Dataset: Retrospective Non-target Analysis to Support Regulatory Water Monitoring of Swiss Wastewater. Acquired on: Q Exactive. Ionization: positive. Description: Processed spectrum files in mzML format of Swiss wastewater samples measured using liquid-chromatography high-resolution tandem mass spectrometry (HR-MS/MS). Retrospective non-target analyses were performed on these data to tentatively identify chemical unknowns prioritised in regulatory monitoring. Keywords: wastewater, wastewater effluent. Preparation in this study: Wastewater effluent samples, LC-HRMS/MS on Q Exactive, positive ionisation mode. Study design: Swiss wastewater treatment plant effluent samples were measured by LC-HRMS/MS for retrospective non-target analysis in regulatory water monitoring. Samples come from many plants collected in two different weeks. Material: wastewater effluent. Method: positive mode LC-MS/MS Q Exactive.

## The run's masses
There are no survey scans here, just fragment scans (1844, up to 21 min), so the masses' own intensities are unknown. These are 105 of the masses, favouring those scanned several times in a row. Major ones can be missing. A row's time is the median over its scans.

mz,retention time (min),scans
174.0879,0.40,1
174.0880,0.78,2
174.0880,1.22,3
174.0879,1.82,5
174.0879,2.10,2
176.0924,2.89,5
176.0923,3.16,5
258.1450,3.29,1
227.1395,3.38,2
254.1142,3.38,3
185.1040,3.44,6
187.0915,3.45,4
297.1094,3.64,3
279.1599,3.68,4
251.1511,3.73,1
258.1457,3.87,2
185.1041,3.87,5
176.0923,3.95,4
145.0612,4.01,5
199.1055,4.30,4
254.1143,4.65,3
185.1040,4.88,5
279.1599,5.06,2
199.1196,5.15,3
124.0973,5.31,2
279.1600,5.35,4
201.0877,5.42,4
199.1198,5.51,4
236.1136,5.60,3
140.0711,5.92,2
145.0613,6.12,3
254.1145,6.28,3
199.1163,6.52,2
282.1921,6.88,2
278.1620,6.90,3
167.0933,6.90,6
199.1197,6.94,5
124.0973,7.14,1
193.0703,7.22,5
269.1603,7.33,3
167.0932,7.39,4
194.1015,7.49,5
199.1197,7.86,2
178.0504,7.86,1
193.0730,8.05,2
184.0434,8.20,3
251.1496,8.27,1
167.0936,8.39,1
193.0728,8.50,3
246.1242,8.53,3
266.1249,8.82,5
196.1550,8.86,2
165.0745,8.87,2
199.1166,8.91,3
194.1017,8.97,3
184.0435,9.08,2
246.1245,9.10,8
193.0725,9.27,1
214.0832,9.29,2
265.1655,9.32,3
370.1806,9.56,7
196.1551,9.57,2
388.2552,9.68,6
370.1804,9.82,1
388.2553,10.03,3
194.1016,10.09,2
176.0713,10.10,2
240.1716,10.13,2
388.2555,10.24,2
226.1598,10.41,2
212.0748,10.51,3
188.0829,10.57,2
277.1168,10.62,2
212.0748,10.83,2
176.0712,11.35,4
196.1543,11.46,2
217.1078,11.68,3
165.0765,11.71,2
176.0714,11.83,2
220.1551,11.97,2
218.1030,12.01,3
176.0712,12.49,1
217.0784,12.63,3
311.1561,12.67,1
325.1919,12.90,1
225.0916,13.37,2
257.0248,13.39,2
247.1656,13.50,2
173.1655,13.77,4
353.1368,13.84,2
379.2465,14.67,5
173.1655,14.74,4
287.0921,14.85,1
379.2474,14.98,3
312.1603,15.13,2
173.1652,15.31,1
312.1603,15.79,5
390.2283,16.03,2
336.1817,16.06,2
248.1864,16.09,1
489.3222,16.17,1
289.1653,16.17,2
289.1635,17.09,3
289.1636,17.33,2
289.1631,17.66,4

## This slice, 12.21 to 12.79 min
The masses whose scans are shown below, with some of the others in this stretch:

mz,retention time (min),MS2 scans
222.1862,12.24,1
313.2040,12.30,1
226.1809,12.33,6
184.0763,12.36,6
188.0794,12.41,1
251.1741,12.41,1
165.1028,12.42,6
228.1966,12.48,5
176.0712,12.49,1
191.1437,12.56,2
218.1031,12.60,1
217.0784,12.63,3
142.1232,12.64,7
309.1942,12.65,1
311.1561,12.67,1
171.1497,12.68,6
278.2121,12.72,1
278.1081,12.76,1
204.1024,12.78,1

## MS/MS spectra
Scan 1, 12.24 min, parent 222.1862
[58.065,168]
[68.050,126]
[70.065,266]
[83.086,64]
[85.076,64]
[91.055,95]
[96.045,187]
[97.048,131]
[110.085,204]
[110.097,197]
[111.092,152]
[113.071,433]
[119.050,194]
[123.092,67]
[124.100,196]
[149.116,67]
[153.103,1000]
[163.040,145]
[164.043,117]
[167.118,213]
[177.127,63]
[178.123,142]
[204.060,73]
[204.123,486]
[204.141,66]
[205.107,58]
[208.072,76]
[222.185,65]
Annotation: Ion C14H24NO+, likely [M+H]+ of C14H23NO; structure open. Much of the strong signal is not assigned to this ion.

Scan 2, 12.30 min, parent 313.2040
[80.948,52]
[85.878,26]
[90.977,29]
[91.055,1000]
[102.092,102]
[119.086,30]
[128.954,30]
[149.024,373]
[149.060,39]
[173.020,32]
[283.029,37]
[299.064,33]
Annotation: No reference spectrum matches. No confident formula. Low-mass fragments fit 102.092 C5H12NO+, 91.055 C7H7+.

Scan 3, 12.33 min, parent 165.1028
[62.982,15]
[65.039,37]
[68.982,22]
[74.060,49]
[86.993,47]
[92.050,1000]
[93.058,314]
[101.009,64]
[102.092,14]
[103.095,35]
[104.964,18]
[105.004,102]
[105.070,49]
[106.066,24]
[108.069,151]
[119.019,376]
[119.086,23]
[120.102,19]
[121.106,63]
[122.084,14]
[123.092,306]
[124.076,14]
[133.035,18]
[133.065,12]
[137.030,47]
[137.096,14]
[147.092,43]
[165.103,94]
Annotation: [M+H]+ of C9H12N2O; a weak lead is N-methyl-N'-phenylacetohydrazide, CC(=O)N(C)Nc1ccccc1 or something close to it. (p = 0.52). Likely class: Benzene and substituted derivatives.
Candidates for C9H12N2O [M+H]+, with the chance of each:
  N-methyl-N'-phenylacetohydrazide, CC(=O)N(C)Nc1ccccc1 0.18
  other 0.82
Assigned peaks:
  74.060 = C3H8NO+ loss of C6H5N
  92.050 = C6H6N+ loss of C3H7NO
  93.058 = C6H7N+•
  105.070 = C8H9+ loss of CH4N2O
  108.069 = C6H8N2+•
  123.092 = C7H11N2+ loss of C2H2O
  147.092 = C9H11N2+ loss of H2O
  165.103 = C9H13N2O+ precursor

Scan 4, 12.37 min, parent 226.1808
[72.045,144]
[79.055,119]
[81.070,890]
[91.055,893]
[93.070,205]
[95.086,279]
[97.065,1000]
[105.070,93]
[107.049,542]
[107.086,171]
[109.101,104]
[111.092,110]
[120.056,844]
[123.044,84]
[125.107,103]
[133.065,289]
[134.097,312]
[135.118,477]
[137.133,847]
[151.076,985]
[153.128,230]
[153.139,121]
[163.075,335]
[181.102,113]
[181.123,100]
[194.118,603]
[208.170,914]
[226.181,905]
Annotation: Ion formula C13H24NO2+; adduct and structure open. This scan alone may not settle the call. (p = 0.97).
Assigned peaks:
  72.045 = C3H6NO+ loss of C10H18O
  79.055 = C6H7+ loss of C7H17NO2
  81.070 = C6H9+ loss of C7H15NO2
  91.055 = C7H7+
  93.070 = C7H9+ loss of C6H15NO2
  95.086 = C7H11+ loss of C6H13NO2
  97.065 = C6H9O+ loss of C7H15NO
  105.070 = C8H9+
  107.049 = C7H7O+
  107.086 = C8H11+ loss of C5H13NO2
  109.101 = C8H13+ loss of C5H11NO2
  123.044 = C7H7O2+
  135.118 = C10H15+ loss of C3H9NO2
  137.133 = C10H17+ loss of C3H7NO2
  153.128 = C10H17O+ loss of C3H7NO
  181.123 = C11H17O2+ loss of C2H7N
  208.170 = C13H22NO+ loss of H2O
  226.181 = C13H24NO2+ precursor

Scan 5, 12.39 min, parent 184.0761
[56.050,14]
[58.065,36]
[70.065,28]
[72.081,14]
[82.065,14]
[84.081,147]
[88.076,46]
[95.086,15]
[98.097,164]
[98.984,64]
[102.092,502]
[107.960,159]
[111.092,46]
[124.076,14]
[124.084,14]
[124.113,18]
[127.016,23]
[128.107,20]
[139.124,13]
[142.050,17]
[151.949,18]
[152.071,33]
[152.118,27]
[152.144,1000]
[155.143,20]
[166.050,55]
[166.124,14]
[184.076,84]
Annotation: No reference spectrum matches. No confident formula.

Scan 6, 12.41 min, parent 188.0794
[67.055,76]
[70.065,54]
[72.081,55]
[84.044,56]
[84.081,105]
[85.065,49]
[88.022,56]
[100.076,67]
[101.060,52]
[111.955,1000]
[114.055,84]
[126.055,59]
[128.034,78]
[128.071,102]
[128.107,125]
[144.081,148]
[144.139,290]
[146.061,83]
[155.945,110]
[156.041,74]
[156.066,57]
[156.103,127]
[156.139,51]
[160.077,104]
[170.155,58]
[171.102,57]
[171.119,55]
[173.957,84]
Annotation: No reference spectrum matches. No confident formula. Low-mass fragments fit 156.066 C7H10NO3+, 128.071 C6H10NO2+, 128.034 C5H6NO3+, 114.055 C5H8NO2+, 84.081 C5H10N+, 72.081 C4H10N+, 70.065 C4H8N+, 67.055 C5H7+.

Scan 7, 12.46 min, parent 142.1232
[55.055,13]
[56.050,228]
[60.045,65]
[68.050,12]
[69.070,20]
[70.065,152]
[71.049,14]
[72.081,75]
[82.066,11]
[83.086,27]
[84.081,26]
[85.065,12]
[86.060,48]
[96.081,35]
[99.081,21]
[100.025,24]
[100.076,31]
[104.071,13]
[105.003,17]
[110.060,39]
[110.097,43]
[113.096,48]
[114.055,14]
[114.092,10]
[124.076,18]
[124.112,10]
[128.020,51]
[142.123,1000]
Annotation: Ion formula C8H16NO+; adduct and structure open. (p = 1.00).
Assigned peaks:
  55.055 = C4H7+ loss of C4H9NO
  56.050 = C3H6N+ loss of C5H10O
  60.045 = C2H6NO+ loss of C6H10
  68.050 = C4H6N+ loss of C4H10O
  69.070 = C5H9+ loss of C3H7NO
  70.065 = C4H8N+ loss of C4H8O
  71.049 = C4H7O+ loss of C4H9N
  72.081 = C4H10N+ loss of C4H6O
  82.066 = C5H8N+ loss of C3H8O
  83.086 = C6H11+ loss of C2H5NO
  84.081 = C5H10N+ loss of C3H6O
  85.065 = C5H9O+ loss of C3H7N
  86.060 = C4H8NO+ loss of C4H8
  96.081 = C6H10N+ loss of C2H6O
  99.081 = C6H11O+ loss of C2H5N
  100.076 = C5H10NO+ loss of C3H6
  110.097 = C7H12N+ loss of CH4O
  113.096 = C7H13O+ loss of CH3N
  114.092 = C6H12NO+ loss of C2H4
  124.112 = C8H14N+ loss of H2O
  142.123 = C8H16NO+ precursor

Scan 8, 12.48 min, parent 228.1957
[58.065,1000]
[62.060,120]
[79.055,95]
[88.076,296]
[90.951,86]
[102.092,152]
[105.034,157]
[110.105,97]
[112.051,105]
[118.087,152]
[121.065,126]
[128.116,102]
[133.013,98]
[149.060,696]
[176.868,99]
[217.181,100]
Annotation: Ion formula C13H26NO2+; adduct and structure open. (p = 0.98).
Assigned peaks:
  58.065 = C3H8N+ loss of C10H18O2
  62.060 = C2H8NO+ loss of C11H18O
  79.055 = C6H7+
  88.076 = C4H10NO+ loss of C9H16O
  102.092 = C5H12NO+ loss of C8H14O
  118.087 = C5H12NO2+ loss of C8H14
  121.065 = C8H9O+

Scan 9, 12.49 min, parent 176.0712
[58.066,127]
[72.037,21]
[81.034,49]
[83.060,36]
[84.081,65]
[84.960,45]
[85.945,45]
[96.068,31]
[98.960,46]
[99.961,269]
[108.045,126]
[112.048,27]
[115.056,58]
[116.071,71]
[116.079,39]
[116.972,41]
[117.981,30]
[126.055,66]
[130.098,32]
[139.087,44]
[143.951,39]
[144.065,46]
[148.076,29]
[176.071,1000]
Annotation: Ion formula C10H10NO2+; adduct and structure open. This scan alone may not settle the call.

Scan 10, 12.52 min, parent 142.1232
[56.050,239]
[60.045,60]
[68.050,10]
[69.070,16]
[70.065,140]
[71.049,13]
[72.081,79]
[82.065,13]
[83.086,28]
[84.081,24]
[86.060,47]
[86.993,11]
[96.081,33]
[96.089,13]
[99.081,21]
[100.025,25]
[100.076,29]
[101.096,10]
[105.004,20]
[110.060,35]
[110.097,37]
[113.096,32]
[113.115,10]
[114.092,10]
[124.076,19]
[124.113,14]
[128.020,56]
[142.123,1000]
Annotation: Ion formula C8H16NO+; adduct and structure open. (p = 1.00).
Assigned peaks:
  56.050 = C3H6N+ loss of C5H10O
  60.045 = C2H6NO+ loss of C6H10
  68.050 = C4H6N+ loss of C4H10O
  69.070 = C5H9+ loss of C3H7NO
  70.065 = C4H8N+ loss of C4H8O
  71.049 = C4H7O+ loss of C4H9N
  72.081 = C4H10N+ loss of C4H6O
  82.065 = C5H8N+ loss of C3H8O
  83.086 = C6H11+ loss of C2H5NO
  84.081 = C5H10N+ loss of C3H6O
  86.060 = C4H8NO+ loss of C4H8
  96.081 = C6H10N+ loss of C2H6O
  99.081 = C6H11O+ loss of C2H5N
  100.076 = C5H10NO+ loss of C3H6
  101.096 = C6H13O+ loss of C2H3N
  110.097 = C7H12N+ loss of CH4O
  113.096 = C7H13O+ loss of CH3N
  114.092 = C6H12NO+ loss of C2H4
  124.113 = C8H14N+ loss of H2O
  142.123 = C8H16NO+ precursor

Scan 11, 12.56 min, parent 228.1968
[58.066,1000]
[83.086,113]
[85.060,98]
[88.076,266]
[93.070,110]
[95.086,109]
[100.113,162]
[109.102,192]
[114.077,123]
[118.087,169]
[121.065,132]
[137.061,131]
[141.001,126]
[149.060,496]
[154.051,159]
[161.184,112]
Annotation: Ion formula C13H26NO2+; adduct and structure open. (p = 0.98).
Assigned peaks:
  58.066 = C3H8N+ loss of C10H18O2
  83.086 = C6H11+ loss of C7H15NO2
  88.076 = C4H10NO+ loss of C9H16O
  93.070 = C7H9+
  95.086 = C7H11+ loss of C6H15NO2
  100.113 = C6H14N+ loss of C7H12O2
  109.102 = C8H13+ loss of C5H13NO2
  118.087 = C5H12NO2+ loss of C8H14
  121.065 = C8H9O+

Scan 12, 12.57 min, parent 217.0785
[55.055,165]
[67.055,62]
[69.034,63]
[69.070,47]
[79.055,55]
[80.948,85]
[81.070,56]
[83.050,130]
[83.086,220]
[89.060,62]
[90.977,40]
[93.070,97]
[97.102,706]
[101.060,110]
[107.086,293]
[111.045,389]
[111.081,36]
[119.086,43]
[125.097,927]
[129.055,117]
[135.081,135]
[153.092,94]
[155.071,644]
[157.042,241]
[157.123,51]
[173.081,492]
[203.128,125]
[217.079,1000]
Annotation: Ion formula probably C13H14OP+. This spectrum alone may not be enough to confirm it.

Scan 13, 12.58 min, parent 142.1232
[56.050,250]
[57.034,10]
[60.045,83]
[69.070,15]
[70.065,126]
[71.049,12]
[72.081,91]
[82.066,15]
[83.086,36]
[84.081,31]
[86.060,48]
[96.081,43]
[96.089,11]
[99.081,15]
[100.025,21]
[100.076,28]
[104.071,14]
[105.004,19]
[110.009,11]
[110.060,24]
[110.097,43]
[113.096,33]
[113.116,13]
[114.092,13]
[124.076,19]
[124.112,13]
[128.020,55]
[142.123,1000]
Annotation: Ion formula C8H16NO+; adduct and structure open. (p = 1.00).
Assigned peaks:
  56.050 = C3H6N+ loss of C5H10O
  57.034 = C3H5O+ loss of C5H11N
  60.045 = C2H6NO+ loss of C6H10
  69.070 = C5H9+ loss of C3H7NO
  70.065 = C4H8N+ loss of C4H8O
  71.049 = C4H7O+ loss of C4H9N
  72.081 = C4H10N+ loss of C4H6O
  82.066 = C5H8N+ loss of C3H8O
  83.086 = C6H11+ loss of C2H5NO
  84.081 = C5H10N+ loss of C3H6O
  86.060 = C4H8NO+ loss of C4H8
  96.081 = C6H10N+ loss of C2H6O
  99.081 = C6H11O+ loss of C2H5N
  100.076 = C5H10NO+ loss of C3H6
  110.097 = C7H12N+ loss of CH4O
  113.096 = C7H13O+ loss of CH3N
  114.092 = C6H12NO+ loss of C2H4
  124.112 = C8H14N+ loss of H2O
  142.123 = C8H16NO+ precursor

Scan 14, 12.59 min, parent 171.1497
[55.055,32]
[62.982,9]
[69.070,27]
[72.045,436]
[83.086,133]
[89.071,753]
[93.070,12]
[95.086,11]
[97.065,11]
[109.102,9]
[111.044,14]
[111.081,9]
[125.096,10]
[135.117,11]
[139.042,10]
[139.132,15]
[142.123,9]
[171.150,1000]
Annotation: Ion C9H19N2O+, likely [M+H]+ of C9H18N2O; structure open. (p = 0.89).
Candidates for C9H18N2O [M+H]+, with the chance of each:
  3-Cyclohexyl-1,1-dimethylurea, CN(C)C(=O)NC1CCCCC1 0.28
  other 0.72
Assigned peaks:
  55.055 = C4H7+ loss of C5H12N2O
  72.045 = C3H6NO+ loss of C6H13N
  83.086 = C6H11+ loss of C3H8N2O
  89.071 = C3H9N2O+ loss of C6H10
  171.150 = C9H19N2O+ precursor

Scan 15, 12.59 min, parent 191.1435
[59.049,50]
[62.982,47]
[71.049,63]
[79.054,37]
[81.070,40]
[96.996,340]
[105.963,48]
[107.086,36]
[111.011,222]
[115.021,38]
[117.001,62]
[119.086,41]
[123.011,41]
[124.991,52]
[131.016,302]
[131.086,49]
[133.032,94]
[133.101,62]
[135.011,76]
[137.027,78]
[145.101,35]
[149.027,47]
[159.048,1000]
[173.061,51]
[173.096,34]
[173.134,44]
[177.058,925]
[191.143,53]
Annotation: Ion formula probably C13H19O+. Much of the strong signal is not assigned to this ion.

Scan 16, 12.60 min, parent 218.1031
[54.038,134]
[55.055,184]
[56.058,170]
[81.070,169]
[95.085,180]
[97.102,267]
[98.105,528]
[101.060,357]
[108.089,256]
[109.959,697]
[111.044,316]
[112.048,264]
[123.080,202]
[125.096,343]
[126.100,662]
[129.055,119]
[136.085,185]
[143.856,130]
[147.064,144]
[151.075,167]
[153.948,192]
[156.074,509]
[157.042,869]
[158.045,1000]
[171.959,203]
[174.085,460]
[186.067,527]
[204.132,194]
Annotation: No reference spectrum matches. No confident formula. Low-mass fragments fit 158.045 C6H8NO4+, 129.055 C6H9O3+, 111.044 C6H7O2+, 101.060 C5H9O2+, 81.070 C6H9+, 55.055 C4H7+.

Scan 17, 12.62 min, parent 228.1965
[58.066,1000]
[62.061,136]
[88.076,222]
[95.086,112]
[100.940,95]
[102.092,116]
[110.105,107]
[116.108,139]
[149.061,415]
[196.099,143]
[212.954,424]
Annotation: Ion formula C13H26NO2+; adduct and structure open. (p = 0.95).
Assigned peaks:
  58.066 = C3H8N+ loss of C10H18O2
  62.061 = C2H8NO+ loss of C11H18O
  88.076 = C4H10NO+ loss of C9H16O
  95.086 = C7H11+ loss of C6H15NO2
  102.092 = C5H12NO+ loss of C8H14O
  116.108 = C6H14NO+ loss of C7H12O

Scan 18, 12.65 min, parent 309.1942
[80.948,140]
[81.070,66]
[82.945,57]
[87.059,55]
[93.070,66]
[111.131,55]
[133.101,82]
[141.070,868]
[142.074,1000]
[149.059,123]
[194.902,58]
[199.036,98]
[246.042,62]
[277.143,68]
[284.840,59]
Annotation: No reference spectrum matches. No confident formula. Low-mass fragments fit 141.070 C11H9+, 93.070 C7H9+, 81.070 C6H9+.

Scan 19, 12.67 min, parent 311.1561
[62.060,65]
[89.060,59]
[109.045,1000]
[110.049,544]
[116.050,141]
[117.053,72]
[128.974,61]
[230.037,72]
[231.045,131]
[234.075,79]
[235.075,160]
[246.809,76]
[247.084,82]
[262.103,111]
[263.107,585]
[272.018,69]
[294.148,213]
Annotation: [M+H]+ of C19H19FN2O, probably N-desmethyl-citalopram, CNCCCC1(c2ccc(F)cc2)OCc2cc(C#N)ccc21. (p = 0.79).
Candidates for C19H19FN2O [M+H]+, with the chance of each:
  N-desmethyl-citalopram, CNCCCC1(c2ccc(F)cc2)OCc2cc(C#N)ccc21 0.79
  other 0.21
Assigned peaks:
  62.060 = C2H8NO+
  109.045 = C7H6F+ fluorobenzyl
  110.049 = C5H6N2O+•
  116.050 = C8H6N+ loss of C11H14FNO
  262.103 = C18H13FN+

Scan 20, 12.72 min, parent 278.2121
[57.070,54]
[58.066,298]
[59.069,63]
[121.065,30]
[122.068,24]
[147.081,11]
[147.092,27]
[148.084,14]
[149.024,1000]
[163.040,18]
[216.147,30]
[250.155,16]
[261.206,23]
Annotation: Ion formula C17H28NO2+; adduct and structure open. Much of the strong signal is not assigned to this ion.

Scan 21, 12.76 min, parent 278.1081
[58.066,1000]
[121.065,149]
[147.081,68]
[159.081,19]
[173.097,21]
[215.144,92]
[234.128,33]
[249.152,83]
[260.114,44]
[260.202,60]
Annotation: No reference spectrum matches. No confident formula. Low-mass fragments fit 58.066 C3H8N+.

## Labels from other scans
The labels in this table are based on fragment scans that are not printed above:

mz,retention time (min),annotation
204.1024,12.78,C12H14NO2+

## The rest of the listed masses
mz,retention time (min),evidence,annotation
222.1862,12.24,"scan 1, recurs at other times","probably C14H23NO [M+H]+ (the spectrum may be mixed) (perhaps background, or a peak's tail)"
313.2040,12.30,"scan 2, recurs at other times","unknown (perhaps background, or a peak's tail)"
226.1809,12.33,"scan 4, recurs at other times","probably C13H24NO2+ (perhaps background, or a peak's tail)"
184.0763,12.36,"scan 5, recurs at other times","unknown (perhaps background, or a peak's tail)"
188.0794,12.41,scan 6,unknown
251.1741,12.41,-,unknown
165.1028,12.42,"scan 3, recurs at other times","tentatively N-methyl-N'-phenylacetohydrazide or an isomer, C9H12N2O [M+H]+ (perhaps background, or a peak's tail)"
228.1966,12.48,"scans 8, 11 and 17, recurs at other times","C13H26NO2+ (perhaps background, or a peak's tail)"
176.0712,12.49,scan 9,probably C10H10NO2+
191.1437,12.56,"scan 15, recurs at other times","tentatively C13H19O+ (the spectrum may be mixed) (perhaps background, or a peak's tail)"
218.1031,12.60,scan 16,unknown
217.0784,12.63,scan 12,tentatively C13H14OP+
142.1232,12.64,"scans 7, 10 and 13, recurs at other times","C8H16NO+ (perhaps background, or a peak's tail)"
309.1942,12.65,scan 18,unknown
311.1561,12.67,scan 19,"likely N-desmethyl-citalopram, C19H19FN2O [M+H]+"
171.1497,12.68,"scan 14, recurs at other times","probably C9H18N2O [M+H]+ (perhaps background, or a peak's tail)"
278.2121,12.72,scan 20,probably C17H28NO2+ (the spectrum may be mixed)
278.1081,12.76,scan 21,unknown